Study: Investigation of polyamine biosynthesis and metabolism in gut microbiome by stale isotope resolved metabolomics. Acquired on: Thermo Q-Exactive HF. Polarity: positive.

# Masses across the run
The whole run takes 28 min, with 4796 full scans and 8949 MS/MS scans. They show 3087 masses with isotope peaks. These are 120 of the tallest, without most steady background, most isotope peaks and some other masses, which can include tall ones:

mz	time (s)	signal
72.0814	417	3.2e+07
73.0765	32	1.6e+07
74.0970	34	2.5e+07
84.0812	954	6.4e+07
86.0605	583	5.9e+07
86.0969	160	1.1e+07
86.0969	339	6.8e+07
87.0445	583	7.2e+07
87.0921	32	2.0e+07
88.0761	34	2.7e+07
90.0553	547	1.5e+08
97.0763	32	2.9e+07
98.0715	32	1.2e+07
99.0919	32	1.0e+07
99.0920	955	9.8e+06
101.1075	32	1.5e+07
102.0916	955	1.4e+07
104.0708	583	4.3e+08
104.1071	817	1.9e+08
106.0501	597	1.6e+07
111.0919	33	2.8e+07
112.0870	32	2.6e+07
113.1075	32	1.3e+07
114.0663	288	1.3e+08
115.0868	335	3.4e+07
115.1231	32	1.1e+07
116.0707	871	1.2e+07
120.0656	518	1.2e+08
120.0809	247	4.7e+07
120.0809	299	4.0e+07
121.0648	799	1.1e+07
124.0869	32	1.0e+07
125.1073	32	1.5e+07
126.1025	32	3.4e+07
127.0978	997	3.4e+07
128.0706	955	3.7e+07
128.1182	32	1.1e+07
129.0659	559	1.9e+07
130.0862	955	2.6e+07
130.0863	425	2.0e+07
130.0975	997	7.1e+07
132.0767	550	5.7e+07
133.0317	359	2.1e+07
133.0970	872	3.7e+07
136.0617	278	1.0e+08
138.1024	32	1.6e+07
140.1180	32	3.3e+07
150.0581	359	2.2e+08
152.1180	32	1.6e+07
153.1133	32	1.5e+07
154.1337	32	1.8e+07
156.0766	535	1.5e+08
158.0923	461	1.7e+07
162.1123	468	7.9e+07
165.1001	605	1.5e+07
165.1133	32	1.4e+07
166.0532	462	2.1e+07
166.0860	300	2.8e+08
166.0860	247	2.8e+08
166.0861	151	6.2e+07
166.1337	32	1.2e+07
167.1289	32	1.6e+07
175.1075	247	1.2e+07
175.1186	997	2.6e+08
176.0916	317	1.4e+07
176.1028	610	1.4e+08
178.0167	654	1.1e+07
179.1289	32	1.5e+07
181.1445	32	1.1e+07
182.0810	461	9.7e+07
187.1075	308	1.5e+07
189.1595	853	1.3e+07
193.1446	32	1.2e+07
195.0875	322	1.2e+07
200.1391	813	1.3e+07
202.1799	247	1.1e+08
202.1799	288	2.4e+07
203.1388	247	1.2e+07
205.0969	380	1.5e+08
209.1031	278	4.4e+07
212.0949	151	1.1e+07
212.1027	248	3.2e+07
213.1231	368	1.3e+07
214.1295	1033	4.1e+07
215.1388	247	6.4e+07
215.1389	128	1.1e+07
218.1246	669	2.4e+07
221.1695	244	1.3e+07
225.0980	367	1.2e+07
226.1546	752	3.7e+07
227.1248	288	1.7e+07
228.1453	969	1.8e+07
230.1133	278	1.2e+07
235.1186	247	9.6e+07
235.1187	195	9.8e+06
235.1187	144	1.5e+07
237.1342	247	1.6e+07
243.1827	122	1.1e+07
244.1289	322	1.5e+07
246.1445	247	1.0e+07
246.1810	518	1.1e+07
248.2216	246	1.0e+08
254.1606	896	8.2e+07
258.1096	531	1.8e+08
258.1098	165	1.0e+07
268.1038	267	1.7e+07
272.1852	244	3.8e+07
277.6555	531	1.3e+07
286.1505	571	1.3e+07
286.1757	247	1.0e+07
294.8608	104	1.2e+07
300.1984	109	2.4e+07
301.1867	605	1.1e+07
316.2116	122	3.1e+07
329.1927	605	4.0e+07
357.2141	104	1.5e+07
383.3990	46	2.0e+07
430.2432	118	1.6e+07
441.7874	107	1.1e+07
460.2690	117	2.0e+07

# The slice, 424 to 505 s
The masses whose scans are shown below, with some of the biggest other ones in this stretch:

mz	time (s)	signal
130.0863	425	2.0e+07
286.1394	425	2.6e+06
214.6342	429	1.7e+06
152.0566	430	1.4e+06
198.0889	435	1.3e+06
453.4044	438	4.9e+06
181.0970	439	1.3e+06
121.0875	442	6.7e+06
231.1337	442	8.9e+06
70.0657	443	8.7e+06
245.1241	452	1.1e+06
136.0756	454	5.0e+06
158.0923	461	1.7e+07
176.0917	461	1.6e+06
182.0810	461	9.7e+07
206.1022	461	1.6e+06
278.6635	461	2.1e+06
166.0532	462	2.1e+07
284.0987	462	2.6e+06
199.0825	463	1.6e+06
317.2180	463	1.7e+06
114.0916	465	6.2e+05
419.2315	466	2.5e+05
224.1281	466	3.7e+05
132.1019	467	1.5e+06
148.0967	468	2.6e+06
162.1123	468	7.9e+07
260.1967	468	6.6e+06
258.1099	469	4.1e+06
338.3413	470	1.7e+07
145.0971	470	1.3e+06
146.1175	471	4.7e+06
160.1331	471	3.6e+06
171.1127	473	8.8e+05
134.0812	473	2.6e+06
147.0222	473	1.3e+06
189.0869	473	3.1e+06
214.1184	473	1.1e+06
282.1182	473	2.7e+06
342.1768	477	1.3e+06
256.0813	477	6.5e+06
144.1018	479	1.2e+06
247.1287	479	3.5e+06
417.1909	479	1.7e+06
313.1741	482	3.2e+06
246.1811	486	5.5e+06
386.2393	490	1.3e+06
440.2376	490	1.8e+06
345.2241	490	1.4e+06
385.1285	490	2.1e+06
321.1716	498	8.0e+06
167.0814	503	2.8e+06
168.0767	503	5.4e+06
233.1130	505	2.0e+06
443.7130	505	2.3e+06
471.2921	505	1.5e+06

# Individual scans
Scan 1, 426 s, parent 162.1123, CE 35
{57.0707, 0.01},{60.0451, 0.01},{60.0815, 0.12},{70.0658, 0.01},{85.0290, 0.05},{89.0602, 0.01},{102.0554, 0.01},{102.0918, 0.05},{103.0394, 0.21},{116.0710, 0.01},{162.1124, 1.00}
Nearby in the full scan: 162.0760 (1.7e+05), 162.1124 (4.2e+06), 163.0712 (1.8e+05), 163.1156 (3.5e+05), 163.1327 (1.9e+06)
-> Ion formula C7H16NO3+; adduct and structure open. (p = 1.00).
Assigned peaks: 57.0707 = C4H9+; 60.0451 = C2H6NO+; 60.0815 = C3H10N+; 85.0290 = C4H5O2+; 89.0602 = C4H9O2+ (loss of C3H7NO); 102.0918 = C5H12NO+ (loss of C2H4O2); 103.0394 = C4H7O3+ (loss of C3H9N); 116.0710 = C5H10NO2+ (loss of C2H6O); 162.1124 = C7H16NO3+ (precursor)

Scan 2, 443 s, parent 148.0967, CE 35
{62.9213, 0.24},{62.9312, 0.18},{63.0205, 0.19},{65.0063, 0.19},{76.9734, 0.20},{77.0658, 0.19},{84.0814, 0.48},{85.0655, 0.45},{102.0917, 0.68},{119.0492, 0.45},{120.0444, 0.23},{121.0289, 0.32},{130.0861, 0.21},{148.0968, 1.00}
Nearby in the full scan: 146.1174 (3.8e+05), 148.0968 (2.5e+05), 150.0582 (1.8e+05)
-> Ion formula C6H14NO3+; adduct and structure open.

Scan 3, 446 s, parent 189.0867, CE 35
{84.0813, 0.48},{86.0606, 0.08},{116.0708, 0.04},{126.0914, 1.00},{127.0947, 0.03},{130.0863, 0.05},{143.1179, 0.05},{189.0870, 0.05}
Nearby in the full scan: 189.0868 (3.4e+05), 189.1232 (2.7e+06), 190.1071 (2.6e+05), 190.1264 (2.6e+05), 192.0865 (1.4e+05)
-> Ion formula C7H13N2O4+; adduct and structure open. May be an in-source fragment. The spectrum may be mixed.

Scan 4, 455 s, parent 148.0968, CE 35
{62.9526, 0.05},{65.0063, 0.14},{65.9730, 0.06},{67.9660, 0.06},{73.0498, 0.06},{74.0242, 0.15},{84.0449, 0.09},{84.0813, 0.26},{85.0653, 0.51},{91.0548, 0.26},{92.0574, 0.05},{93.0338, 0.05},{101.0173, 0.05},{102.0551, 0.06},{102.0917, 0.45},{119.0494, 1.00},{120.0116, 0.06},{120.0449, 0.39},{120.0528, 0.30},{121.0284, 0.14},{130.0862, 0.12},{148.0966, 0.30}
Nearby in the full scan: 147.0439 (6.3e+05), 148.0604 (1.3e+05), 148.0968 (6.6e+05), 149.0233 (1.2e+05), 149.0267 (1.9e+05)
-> Ion formula C6H14NO3+; adduct and structure open.

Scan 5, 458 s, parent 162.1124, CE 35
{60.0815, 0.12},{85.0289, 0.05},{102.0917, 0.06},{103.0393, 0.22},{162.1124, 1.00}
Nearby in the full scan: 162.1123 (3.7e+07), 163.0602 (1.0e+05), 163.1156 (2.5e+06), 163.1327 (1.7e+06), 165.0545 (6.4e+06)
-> Ion formula C7H16NO3+; adduct and structure open. (p = 1.00).
Assigned peaks: 60.0815 = C3H10N+; 85.0289 = C4H5O2+; 102.0917 = C5H12NO+ (loss of C2H4O2); 103.0393 = C4H7O3+ (loss of C3H9N); 162.1124 = C7H16NO3+ (precursor)

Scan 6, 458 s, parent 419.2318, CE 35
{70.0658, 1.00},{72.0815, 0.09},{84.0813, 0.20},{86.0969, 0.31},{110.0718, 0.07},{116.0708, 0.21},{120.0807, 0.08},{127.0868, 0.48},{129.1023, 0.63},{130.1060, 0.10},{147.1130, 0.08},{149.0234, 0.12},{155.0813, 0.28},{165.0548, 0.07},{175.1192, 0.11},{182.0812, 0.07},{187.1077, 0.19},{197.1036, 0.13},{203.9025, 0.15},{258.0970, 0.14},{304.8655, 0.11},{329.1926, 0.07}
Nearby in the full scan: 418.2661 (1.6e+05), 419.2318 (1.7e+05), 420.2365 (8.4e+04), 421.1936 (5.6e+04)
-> Fragments with one fitting formula: 147.1130 C6H15N2O2+, 129.1023 C6H13N2O+, 127.0868 C6H11N2O+, 120.0807 C8H10N+, 116.0708 C5H10NO2+, 110.0718 C5H8N3+, 86.0969 C5H12N+, 84.0813 C5H10N+, 72.0815 C4H10N+, 70.0658 C4H8N+. Often a marker: 86.0969 (leucine or isoleucine immonium), 84.0813 (lysine or pipecolate immonium), 70.0658 (proline immonium); isomers are possible. Formula candidates: C26H31N2O3+ 0.19.

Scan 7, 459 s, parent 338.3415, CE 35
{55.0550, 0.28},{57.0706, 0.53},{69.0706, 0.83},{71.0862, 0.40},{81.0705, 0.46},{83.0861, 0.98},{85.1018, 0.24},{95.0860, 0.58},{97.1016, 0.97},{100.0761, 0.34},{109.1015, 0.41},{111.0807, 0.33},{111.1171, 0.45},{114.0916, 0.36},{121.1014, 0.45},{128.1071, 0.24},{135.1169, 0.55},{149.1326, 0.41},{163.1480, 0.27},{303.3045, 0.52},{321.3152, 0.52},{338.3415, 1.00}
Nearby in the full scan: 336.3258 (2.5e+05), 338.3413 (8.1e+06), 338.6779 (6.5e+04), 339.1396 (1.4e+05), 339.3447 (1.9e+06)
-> Ion formula C22H44NO+; adduct and structure open. (p = 1.00). Likely class: Fatty Acyls.
Assigned peaks: 55.0550 = C4H7+; 57.0706 = C4H9+; 69.0706 = C5H9+; 71.0862 = C5H11+; 81.0705 = C6H9+; 83.0861 = C6H11+; 85.1018 = C6H13+; 95.0860 = C7H11+; 97.1016 = C7H13+; 100.0761 = C5H10NO+; 109.1015 = C8H13+; 111.0807 = C7H11O+; 111.1171 = C8H15+; 114.0916 = C6H12NO+; 121.1014 = C9H13+; 128.1071 = C7H14NO+; 135.1169 = C10H15+; 149.1326 = C11H17+; 163.1480 = C12H19+; 303.3045 = C22H39+ (loss of H2O + NH3); 321.3152 = C22H41O+ (loss of NH3); 338.3415 = C22H44NO+ (precursor)

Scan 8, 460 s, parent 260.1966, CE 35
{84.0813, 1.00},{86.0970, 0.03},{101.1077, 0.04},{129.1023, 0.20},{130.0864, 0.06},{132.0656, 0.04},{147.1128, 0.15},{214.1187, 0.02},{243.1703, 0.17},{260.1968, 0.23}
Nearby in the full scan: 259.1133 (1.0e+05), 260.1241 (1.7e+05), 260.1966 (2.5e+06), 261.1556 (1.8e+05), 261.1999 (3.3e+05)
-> [M+H]+, C12H25N3O3, CC(C)CC(NC(=O)C(N)CCCCN)C(=O)O, H-Lys-Leu-OH [level 2] A positional isomer or stereoisomer could give the same spectrum.
Assigned peaks: 84.0813 = C5H10N+; 86.0970 = C5H12N+; 101.1077 = C5H13N2+; 129.1023 = C6H13N2O+; 130.0864 = C6H12NO2+; 147.1128 = C6H15N2O2+; 243.1703 = C12H23N2O3+ (loss of NH3); 260.1968 = C12H26N3O3+ (precursor)

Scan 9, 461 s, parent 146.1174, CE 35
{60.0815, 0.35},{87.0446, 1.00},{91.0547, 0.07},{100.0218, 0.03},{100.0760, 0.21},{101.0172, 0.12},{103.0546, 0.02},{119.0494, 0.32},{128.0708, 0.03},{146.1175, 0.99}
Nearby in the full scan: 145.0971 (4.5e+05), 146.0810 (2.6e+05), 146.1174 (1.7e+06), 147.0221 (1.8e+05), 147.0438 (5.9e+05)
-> Ion formula C7H16NO2+; adduct and structure open. May be an in-source fragment. (p = 1.00).
Assigned peaks: 60.0815 = C3H10N+ (loss of C4H6O2); 87.0446 = C4H7O2+ (loss of C3H9N); 100.0760 = C5H10NO+ (loss of C2H6O); 146.1175 = C7H16NO2+ (precursor)

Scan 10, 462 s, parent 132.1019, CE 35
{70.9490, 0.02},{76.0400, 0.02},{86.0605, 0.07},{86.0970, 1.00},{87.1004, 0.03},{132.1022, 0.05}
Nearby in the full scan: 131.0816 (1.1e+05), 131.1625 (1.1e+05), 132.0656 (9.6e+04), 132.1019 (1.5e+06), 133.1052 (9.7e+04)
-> Ion formula C6H14NO2+; adduct and structure open. May be an in-source fragment. (p = 1.00).
Assigned peaks: 86.0605 = C4H8NO+ (loss of C2H6O); 86.0970 = C5H12N+ (loss of CH2O2); 132.1022 = C6H14NO2+ (precursor)

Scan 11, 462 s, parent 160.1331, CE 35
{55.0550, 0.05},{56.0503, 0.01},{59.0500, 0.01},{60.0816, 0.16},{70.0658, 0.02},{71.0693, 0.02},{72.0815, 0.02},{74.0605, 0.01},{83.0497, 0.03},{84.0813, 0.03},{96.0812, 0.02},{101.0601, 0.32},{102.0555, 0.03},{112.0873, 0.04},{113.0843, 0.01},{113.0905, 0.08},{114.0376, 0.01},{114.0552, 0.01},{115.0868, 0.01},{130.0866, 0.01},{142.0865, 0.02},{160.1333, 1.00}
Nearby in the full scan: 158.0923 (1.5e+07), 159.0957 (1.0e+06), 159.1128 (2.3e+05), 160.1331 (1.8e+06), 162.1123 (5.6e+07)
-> Ion formula C8H18NO2+; adduct and structure open. (p = 1.00).
Assigned peaks: 55.0550 = C4H7+; 60.0816 = C3H10N+; 70.0658 = C4H8N+ (loss of C4H10O2); 72.0815 = C4H10N+ (loss of C4H8O2); 83.0497 = C5H7O+; 84.0813 = C5H10N+ (loss of C3H8O2); 96.0812 = C6H10N+; 101.0601 = C5H9O2+ (loss of C3H9N); 102.0555 = C4H8NO2+ (loss of C4H10); 160.1333 = C8H18NO2+ (precursor)

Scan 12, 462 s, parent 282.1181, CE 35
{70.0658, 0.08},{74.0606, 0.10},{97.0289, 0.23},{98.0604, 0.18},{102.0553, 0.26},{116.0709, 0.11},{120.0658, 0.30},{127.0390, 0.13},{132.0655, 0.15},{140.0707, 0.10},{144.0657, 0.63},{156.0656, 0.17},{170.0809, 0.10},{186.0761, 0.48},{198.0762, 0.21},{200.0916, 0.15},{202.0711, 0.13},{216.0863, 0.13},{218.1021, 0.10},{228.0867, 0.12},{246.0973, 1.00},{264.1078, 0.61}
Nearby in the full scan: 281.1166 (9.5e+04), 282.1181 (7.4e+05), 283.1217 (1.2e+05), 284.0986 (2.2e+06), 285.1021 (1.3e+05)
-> C10H20NO8+; most likely C10H19NO8 as [M+H]+. No structure assigned. (p = 0.99).
Assigned peaks: 70.0658 = C4H8N+; 74.0606 = C3H8NO+; 97.0289 = C5H5O2+; 98.0604 = C5H8NO+; 102.0553 = C4H8NO2+; 116.0709 = C5H10NO2+; 120.0658 = C4H10NO3+; 127.0390 = C6H7O3+; 132.0655 = C5H10NO3+; 140.0707 = C7H10NO2+; 144.0657 = C6H10NO3+; 156.0656 = C7H10NO3+; 170.0809 = C8H12NO3+; 186.0761 = C8H12NO4+; 198.0762 = C9H12NO4+; 200.0916 = C9H14NO4+; 202.0711 = C8H12NO5+; 216.0863 = C9H14NO5+; 218.1021 = C9H16NO5+ (loss of CH2O2 + H2O); 228.0867 = C10H14NO5+ (loss of 3 H2O); 246.0973 = C10H16NO6+ (loss of 2 H2O); 264.1078 = C10H18NO7+ (loss of H2O)
Possible structures for C10H19NO8 [M+H]+ (probability): CC(O)C(NCC1(O)OCC(O)C(O)C1O)C(=O)O: 0.09; CC(O)C(NCC(=O)C(O)C(O)C(O)CO)C(=O)O: 0.06; CC(O)C(NC(C=O)C(O)C(O)C(O)CO)C(=O)O (in silico): 0.06; N-(1-Deoxy-1-fructosyl)threonine, CC(O)C(NCC1(O)OC(CO)C(O)C1O)C(=O)O: 0.04; something else: 0.75

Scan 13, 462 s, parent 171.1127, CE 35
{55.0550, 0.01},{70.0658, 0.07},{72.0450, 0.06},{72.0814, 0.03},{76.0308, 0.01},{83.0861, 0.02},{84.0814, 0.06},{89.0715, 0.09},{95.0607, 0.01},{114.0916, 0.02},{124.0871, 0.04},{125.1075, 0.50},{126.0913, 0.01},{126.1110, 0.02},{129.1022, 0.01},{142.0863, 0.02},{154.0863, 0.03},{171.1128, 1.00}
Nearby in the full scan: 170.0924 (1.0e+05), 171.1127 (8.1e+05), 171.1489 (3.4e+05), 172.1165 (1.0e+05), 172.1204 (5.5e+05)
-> Ion formula C8H15N2O2+; adduct and structure open. (p = 1.00).
Assigned peaks: 70.0658 = C4H8N+; 72.0450 = C3H6NO+ (loss of C5H9NO); 72.0814 = C4H10N+ (loss of C4H5NO2); 84.0814 = C5H10N+ (loss of C3H5NO2); 89.0715 = C3H9N2O+ (loss of C5H6O); 114.0916 = C6H12NO+ (loss of C2H3NO); 125.1075 = C7H13N2+ (loss of CH2O2); 154.0863 = C8H12NO2+ (loss of NH3); 171.1128 = C8H15N2O2+ (precursor)

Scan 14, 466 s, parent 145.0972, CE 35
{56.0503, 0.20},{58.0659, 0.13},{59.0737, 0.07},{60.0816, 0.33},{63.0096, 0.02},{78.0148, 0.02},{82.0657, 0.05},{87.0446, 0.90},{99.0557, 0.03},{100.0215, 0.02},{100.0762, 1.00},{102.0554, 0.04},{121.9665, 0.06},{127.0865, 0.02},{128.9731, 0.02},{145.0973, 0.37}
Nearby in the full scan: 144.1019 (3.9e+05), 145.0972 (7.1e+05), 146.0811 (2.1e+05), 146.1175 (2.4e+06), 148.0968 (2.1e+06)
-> Ion formula C6H13N2O2+; adduct and structure open. (p = 0.99).
Assigned peaks: 56.0503 = C3H6N+ (loss of C3H7NO2); 58.0659 = C3H8N+ (loss of C3H5NO2); 60.0816 = C3H10N+ (loss of C3H3NO2); 82.0657 = C5H8N+ (loss of CH5NO2); 87.0446 = C4H7O2+ (loss of C2H6N2); 100.0762 = C5H10NO+ (loss of CH3NO); 102.0554 = C4H8NO2+ (loss of C2H5N); 145.0973 = C6H13N2O2+ (precursor)

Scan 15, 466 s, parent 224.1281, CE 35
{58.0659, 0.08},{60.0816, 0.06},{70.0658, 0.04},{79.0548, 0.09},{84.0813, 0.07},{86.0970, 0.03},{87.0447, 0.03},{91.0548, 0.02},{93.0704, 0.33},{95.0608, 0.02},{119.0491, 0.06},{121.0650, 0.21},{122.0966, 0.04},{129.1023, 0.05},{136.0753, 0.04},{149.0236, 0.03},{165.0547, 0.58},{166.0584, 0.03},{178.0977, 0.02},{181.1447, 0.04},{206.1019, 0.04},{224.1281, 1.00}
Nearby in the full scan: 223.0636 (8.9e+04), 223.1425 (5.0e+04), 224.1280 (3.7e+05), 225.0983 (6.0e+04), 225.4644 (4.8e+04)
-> Ion formula C12H18NO3+; adduct and structure open. (p = 1.00).
Assigned peaks: 58.0659 = C3H8N+; 60.0816 = C3H10N+; 70.0658 = C4H8N+; 79.0548 = C6H7+; 84.0813 = C5H10N+; 86.0970 = C5H12N+; 87.0447 = C4H7O2+; 91.0548 = C7H7+; 93.0704 = C7H9+; 119.0491 = C8H7O+; 121.0650 = C8H9O+; 122.0966 = C8H12N+; 136.0753 = C8H10NO+ (loss of C4H8O2); 165.0547 = C9H9O3+ (loss of C3H9N); 224.1281 = C12H18NO3+ (precursor)

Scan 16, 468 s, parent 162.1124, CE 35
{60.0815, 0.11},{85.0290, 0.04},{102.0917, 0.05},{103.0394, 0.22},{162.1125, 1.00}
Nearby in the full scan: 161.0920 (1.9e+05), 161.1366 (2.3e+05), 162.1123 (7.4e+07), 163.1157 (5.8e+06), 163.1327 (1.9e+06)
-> Ion formula C7H16NO3+; adduct and structure open. (p = 1.00).
Assigned peaks: 60.0815 = C3H10N+; 85.0290 = C4H5O2+; 102.0917 = C5H12NO+ (loss of C2H4O2); 103.0394 = C4H7O3+ (loss of C3H9N); 162.1125 = C7H16NO3+ (precursor)

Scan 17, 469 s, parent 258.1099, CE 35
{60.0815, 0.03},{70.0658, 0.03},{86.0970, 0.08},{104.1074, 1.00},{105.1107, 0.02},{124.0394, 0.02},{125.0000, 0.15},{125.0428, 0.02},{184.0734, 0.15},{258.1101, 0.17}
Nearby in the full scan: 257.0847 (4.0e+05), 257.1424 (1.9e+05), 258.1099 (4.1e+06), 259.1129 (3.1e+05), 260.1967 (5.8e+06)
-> Putatively Glycero-3-phosphocholine (C8H21NO6P, [M]+): C[N+](C)(C)CCOP(=O)(O)OCC(O)CO.
Assigned peaks: 60.0815 = C3H10N+; 86.0970 = C5H12N+; 104.1074 = C5H14NO+; 125.0000 = C2H6O4P+; 184.0734 = C5H15NO4P+ (loss of C3H6O2); 258.1101 = C8H21NO6P+ (precursor)

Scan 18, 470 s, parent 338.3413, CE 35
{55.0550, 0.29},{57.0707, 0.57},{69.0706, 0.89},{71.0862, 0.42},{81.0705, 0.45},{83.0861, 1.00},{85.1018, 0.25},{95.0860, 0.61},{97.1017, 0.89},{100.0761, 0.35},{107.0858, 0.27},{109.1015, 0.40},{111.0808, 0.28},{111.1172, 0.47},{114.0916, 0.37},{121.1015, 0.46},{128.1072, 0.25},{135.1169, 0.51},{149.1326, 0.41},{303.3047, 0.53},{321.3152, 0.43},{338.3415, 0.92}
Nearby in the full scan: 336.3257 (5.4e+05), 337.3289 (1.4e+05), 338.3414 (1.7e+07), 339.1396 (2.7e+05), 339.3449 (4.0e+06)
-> Ion formula C22H44NO+; adduct and structure open. (p = 1.00). Likely class: Fatty Acyls.
Assigned peaks: 55.0550 = C4H7+; 57.0707 = C4H9+; 69.0706 = C5H9+; 71.0862 = C5H11+; 81.0705 = C6H9+; 83.0861 = C6H11+; 85.1018 = C6H13+; 95.0860 = C7H11+; 97.1017 = C7H13+; 100.0761 = C5H10NO+; 107.0858 = C8H11+; 109.1015 = C8H13+; 111.0808 = C7H11O+; 111.1172 = C8H15+; 114.0916 = C6H12NO+; 121.1015 = C9H13+; 128.1072 = C7H14NO+; 135.1169 = C10H15+; 149.1326 = C11H17+; 303.3047 = C22H39+ (loss of H2O + NH3); 321.3152 = C22H41O+ (loss of NH3); 338.3415 = C22H44NO+ (precursor)

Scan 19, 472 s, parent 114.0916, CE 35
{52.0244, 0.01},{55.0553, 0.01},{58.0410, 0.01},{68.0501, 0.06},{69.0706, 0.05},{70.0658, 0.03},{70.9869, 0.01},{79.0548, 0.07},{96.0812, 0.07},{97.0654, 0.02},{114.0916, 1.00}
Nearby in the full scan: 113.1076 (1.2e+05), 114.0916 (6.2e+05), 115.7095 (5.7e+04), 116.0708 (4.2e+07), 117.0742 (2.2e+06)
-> Ion formula C6H12NO+; adduct and structure open. (p = 1.00).
Assigned peaks: 55.0553 = C4H7+ (loss of C2H5NO); 68.0501 = C4H6N+ (loss of C2H6O); 69.0706 = C5H9+ (loss of CH3NO); 70.0658 = C4H8N+ (loss of C2H4O); 79.0548 = C6H7+ (loss of H2O + NH3); 96.0812 = C6H10N+ (loss of H2O); 97.0654 = C6H9O+ (loss of NH3); 114.0916 = C6H12NO+ (precursor)

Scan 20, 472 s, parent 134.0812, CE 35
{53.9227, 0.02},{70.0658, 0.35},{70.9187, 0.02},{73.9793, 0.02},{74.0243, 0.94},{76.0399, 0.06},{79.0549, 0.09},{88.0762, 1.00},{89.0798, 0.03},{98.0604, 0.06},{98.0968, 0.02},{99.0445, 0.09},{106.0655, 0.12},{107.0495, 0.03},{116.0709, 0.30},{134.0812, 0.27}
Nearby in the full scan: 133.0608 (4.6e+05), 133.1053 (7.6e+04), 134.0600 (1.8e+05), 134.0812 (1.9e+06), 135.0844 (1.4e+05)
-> C5H12NO3+; most likely C5H11NO3 as [M+H]+. No structure assigned. (p = 0.96).
Assigned peaks: 70.0658 = C4H8N+ (loss of CH2O2 + H2O); 74.0243 = C2H4NO2+ (loss of C3H8O); 76.0399 = C2H6NO2+ (loss of C3H6O); 88.0762 = C4H10NO+ (loss of CH2O2); 98.0604 = C5H8NO+ (loss of 2 H2O); 99.0445 = C5H7O2+ (loss of H2O + NH3); 116.0709 = C5H10NO2+ (loss of H2O); 134.0812 = C5H12NO3+ (precursor)
Possible structures for C5H11NO3 [M+H]+ (probability): 2-amino-4-hydroxypentanoic acid, CC(O)CC(N)C(=O)O: 0.13; CCC(O)C(N)C(=O)O: 0.04; 2-Amino-4-hydroxy-3-methylbutanoic acid, CC(CO)C(N)C(=O)O: 0.04; NC(CCCO)C(=O)O: 0.04; something else: 0.75

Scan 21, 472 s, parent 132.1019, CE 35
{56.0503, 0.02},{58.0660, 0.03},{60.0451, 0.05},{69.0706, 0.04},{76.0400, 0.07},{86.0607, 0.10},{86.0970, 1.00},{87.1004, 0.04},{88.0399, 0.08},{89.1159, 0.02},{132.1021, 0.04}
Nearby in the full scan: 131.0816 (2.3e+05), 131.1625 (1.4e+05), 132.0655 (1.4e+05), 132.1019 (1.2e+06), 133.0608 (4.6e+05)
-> Ion formula C6H14NO2+; adduct and structure open. (p = 1.00). Likely class: Carboxylic acids and derivatives. May be an in-source fragment.
Assigned peaks: 60.0451 = C2H6NO+ (loss of C4H8O); 76.0400 = C2H6NO2+ (loss of C4H8); 86.0607 = C4H8NO+ (loss of C2H6O); 86.0970 = C5H12N+ (loss of CH2O2); 88.0399 = C3H6NO2+ (loss of C3H8); 132.1021 = C6H14NO2+ (precursor)

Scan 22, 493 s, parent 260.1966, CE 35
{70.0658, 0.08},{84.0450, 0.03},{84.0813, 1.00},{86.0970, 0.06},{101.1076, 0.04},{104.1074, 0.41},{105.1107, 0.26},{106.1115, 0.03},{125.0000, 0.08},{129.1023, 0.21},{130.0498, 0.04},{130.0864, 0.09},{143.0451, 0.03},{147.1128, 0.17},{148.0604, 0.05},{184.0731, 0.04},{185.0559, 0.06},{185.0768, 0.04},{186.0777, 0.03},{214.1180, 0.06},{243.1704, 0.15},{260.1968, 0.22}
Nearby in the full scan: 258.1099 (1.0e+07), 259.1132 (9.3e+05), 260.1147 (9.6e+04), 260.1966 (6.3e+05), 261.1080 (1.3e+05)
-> C12H25N3O3, [M+H]+: H-Lys-Leu-OH or an isomer (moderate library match). CC(C)CC(NC(=O)C(N)CCCCN)C(=O)O The spectrum does not separate it from Lysyl-Isoleucine (CCC(C)C(NC(=O)C(N)CCCCN)C(=O)O).
Assigned peaks: 84.0813 = C5H10N+; 86.0970 = C5H12N+; 101.1076 = C5H13N2+; 129.1023 = C6H13N2O+; 130.0498 = C5H8NO3+; 130.0864 = C6H12NO2+; 147.1128 = C6H15N2O2+; 243.1704 = C12H23N2O3+ (loss of NH3); 260.1968 = C12H26N3O3+ (precursor)

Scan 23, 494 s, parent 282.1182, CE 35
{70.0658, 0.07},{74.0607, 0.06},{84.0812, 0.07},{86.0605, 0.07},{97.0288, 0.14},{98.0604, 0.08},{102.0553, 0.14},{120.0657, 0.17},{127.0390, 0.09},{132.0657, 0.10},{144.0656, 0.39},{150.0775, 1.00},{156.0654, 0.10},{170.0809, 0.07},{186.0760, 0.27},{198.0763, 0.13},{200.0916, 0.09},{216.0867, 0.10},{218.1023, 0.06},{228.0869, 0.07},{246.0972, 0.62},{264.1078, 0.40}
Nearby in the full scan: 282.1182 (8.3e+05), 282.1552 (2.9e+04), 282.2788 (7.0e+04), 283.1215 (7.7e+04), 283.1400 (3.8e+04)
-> Ion formula C10H20NO8+; adduct and structure open. (p = 0.93).
Assigned peaks: 70.0658 = C4H8N+; 74.0607 = C3H8NO+; 84.0812 = C5H10N+; 86.0605 = C4H8NO+; 97.0288 = C5H5O2+; 98.0604 = C5H8NO+; 102.0553 = C4H8NO2+; 120.0657 = C4H10NO3+; 127.0390 = C6H7O3+; 132.0657 = C5H10NO3+; 144.0656 = C6H10NO3+; 150.0775 = C5H12NO4+; 156.0654 = C7H10NO3+; 170.0809 = C8H12NO3+; 186.0760 = C8H12NO4+; 198.0763 = C9H12NO4+; 200.0916 = C9H14NO4+; 216.0867 = C9H14NO5+; 218.1023 = C9H16NO5+ (loss of CH2O2 + H2O); 228.0869 = C10H14NO5+ (loss of 3 H2O); 246.0972 = C10H16NO6+ (loss of 2 H2O); 264.1078 = C10H18NO7+ (loss of H2O)

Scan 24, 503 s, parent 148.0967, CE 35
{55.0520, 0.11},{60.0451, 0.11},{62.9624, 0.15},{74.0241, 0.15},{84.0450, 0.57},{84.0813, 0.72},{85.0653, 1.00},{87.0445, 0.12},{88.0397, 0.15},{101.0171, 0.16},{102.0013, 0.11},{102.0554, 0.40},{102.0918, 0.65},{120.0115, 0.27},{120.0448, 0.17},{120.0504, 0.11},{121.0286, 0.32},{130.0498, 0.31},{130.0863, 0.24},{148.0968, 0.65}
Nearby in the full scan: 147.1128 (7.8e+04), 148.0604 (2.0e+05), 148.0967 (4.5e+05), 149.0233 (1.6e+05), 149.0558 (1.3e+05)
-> Ion formula C6H14NO3+; adduct and structure open. (p = 1.00). Likely class: Carboxylic acids and derivatives.
Assigned peaks: 60.0451 = C2H6NO+ (loss of C4H8O2); 74.0241 = C2H4NO2+ (loss of C4H10O); 84.0450 = C4H6NO+; 84.0813 = C5H10N+ (loss of CH2O2 + H2O); 85.0653 = C5H9O+ (loss of CH5NO2); 87.0445 = C4H7O2+ (loss of C2H7NO); 88.0397 = C3H6NO2+ (loss of C3H8O); 102.0554 = C4H8NO2+ (loss of C2H6O); 102.0918 = C5H12NO+ (loss of CH2O2); 130.0863 = C6H12NO2+ (loss of H2O); 148.0968 = C6H14NO3+ (precursor)

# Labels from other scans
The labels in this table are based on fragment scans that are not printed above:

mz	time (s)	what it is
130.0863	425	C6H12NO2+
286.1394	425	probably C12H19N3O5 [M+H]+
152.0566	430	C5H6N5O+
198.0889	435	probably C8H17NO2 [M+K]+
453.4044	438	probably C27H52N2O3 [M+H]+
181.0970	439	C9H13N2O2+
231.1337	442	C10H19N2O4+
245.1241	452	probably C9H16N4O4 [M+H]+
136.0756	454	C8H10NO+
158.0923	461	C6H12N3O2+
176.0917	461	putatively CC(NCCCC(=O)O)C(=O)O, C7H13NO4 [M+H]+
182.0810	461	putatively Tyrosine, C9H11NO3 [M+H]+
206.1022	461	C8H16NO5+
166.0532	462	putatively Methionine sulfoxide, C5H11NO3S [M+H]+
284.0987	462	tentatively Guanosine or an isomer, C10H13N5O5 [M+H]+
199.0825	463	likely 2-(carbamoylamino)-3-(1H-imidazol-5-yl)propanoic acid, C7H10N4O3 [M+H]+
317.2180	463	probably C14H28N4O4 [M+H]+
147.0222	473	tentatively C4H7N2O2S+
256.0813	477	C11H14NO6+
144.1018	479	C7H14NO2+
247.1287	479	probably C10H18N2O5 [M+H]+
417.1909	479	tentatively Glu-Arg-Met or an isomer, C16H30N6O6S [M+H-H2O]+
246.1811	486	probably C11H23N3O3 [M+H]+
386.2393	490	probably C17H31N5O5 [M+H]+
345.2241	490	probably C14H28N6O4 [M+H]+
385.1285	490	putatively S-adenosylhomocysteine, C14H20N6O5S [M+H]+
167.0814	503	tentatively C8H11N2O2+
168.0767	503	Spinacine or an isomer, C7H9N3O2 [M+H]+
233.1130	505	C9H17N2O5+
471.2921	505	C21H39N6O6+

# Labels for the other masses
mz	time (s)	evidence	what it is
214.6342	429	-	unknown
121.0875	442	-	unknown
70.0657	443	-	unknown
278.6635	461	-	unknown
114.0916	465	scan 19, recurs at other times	C6H12NO+ (perhaps background, or a peak's tail)
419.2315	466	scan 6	unknown
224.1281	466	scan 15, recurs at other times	C12H18NO3+ (perhaps background, or a peak's tail)
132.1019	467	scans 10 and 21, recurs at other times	C6H14NO2+ (perhaps background, or a peak's tail)
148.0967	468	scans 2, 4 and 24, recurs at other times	probably C6H14NO3+ (perhaps background, or a peak's tail)
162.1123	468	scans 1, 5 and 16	C7H16NO3+
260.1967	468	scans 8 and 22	putatively H-Lys-Leu-OH or an isomer, C12H25N3O3 [M+H]+
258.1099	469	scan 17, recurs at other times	putatively Glycero-3-phosphocholine, C8H21NO6P [M]+ (perhaps background, or a peak's tail)
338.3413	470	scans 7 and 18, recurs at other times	C22H44NO+ (perhaps background, or a peak's tail)
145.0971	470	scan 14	C6H13N2O2+
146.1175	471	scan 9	C7H16NO2+
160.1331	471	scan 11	C8H18NO2+
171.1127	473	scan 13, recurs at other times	C8H15N2O2+ (perhaps background, or a peak's tail)
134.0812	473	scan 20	probably C5H11NO3 [M+H]+
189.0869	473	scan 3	probably C7H13N2O4+ (the spectrum may be mixed)
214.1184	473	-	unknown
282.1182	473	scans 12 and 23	probably C10H19NO8 [M+H]+
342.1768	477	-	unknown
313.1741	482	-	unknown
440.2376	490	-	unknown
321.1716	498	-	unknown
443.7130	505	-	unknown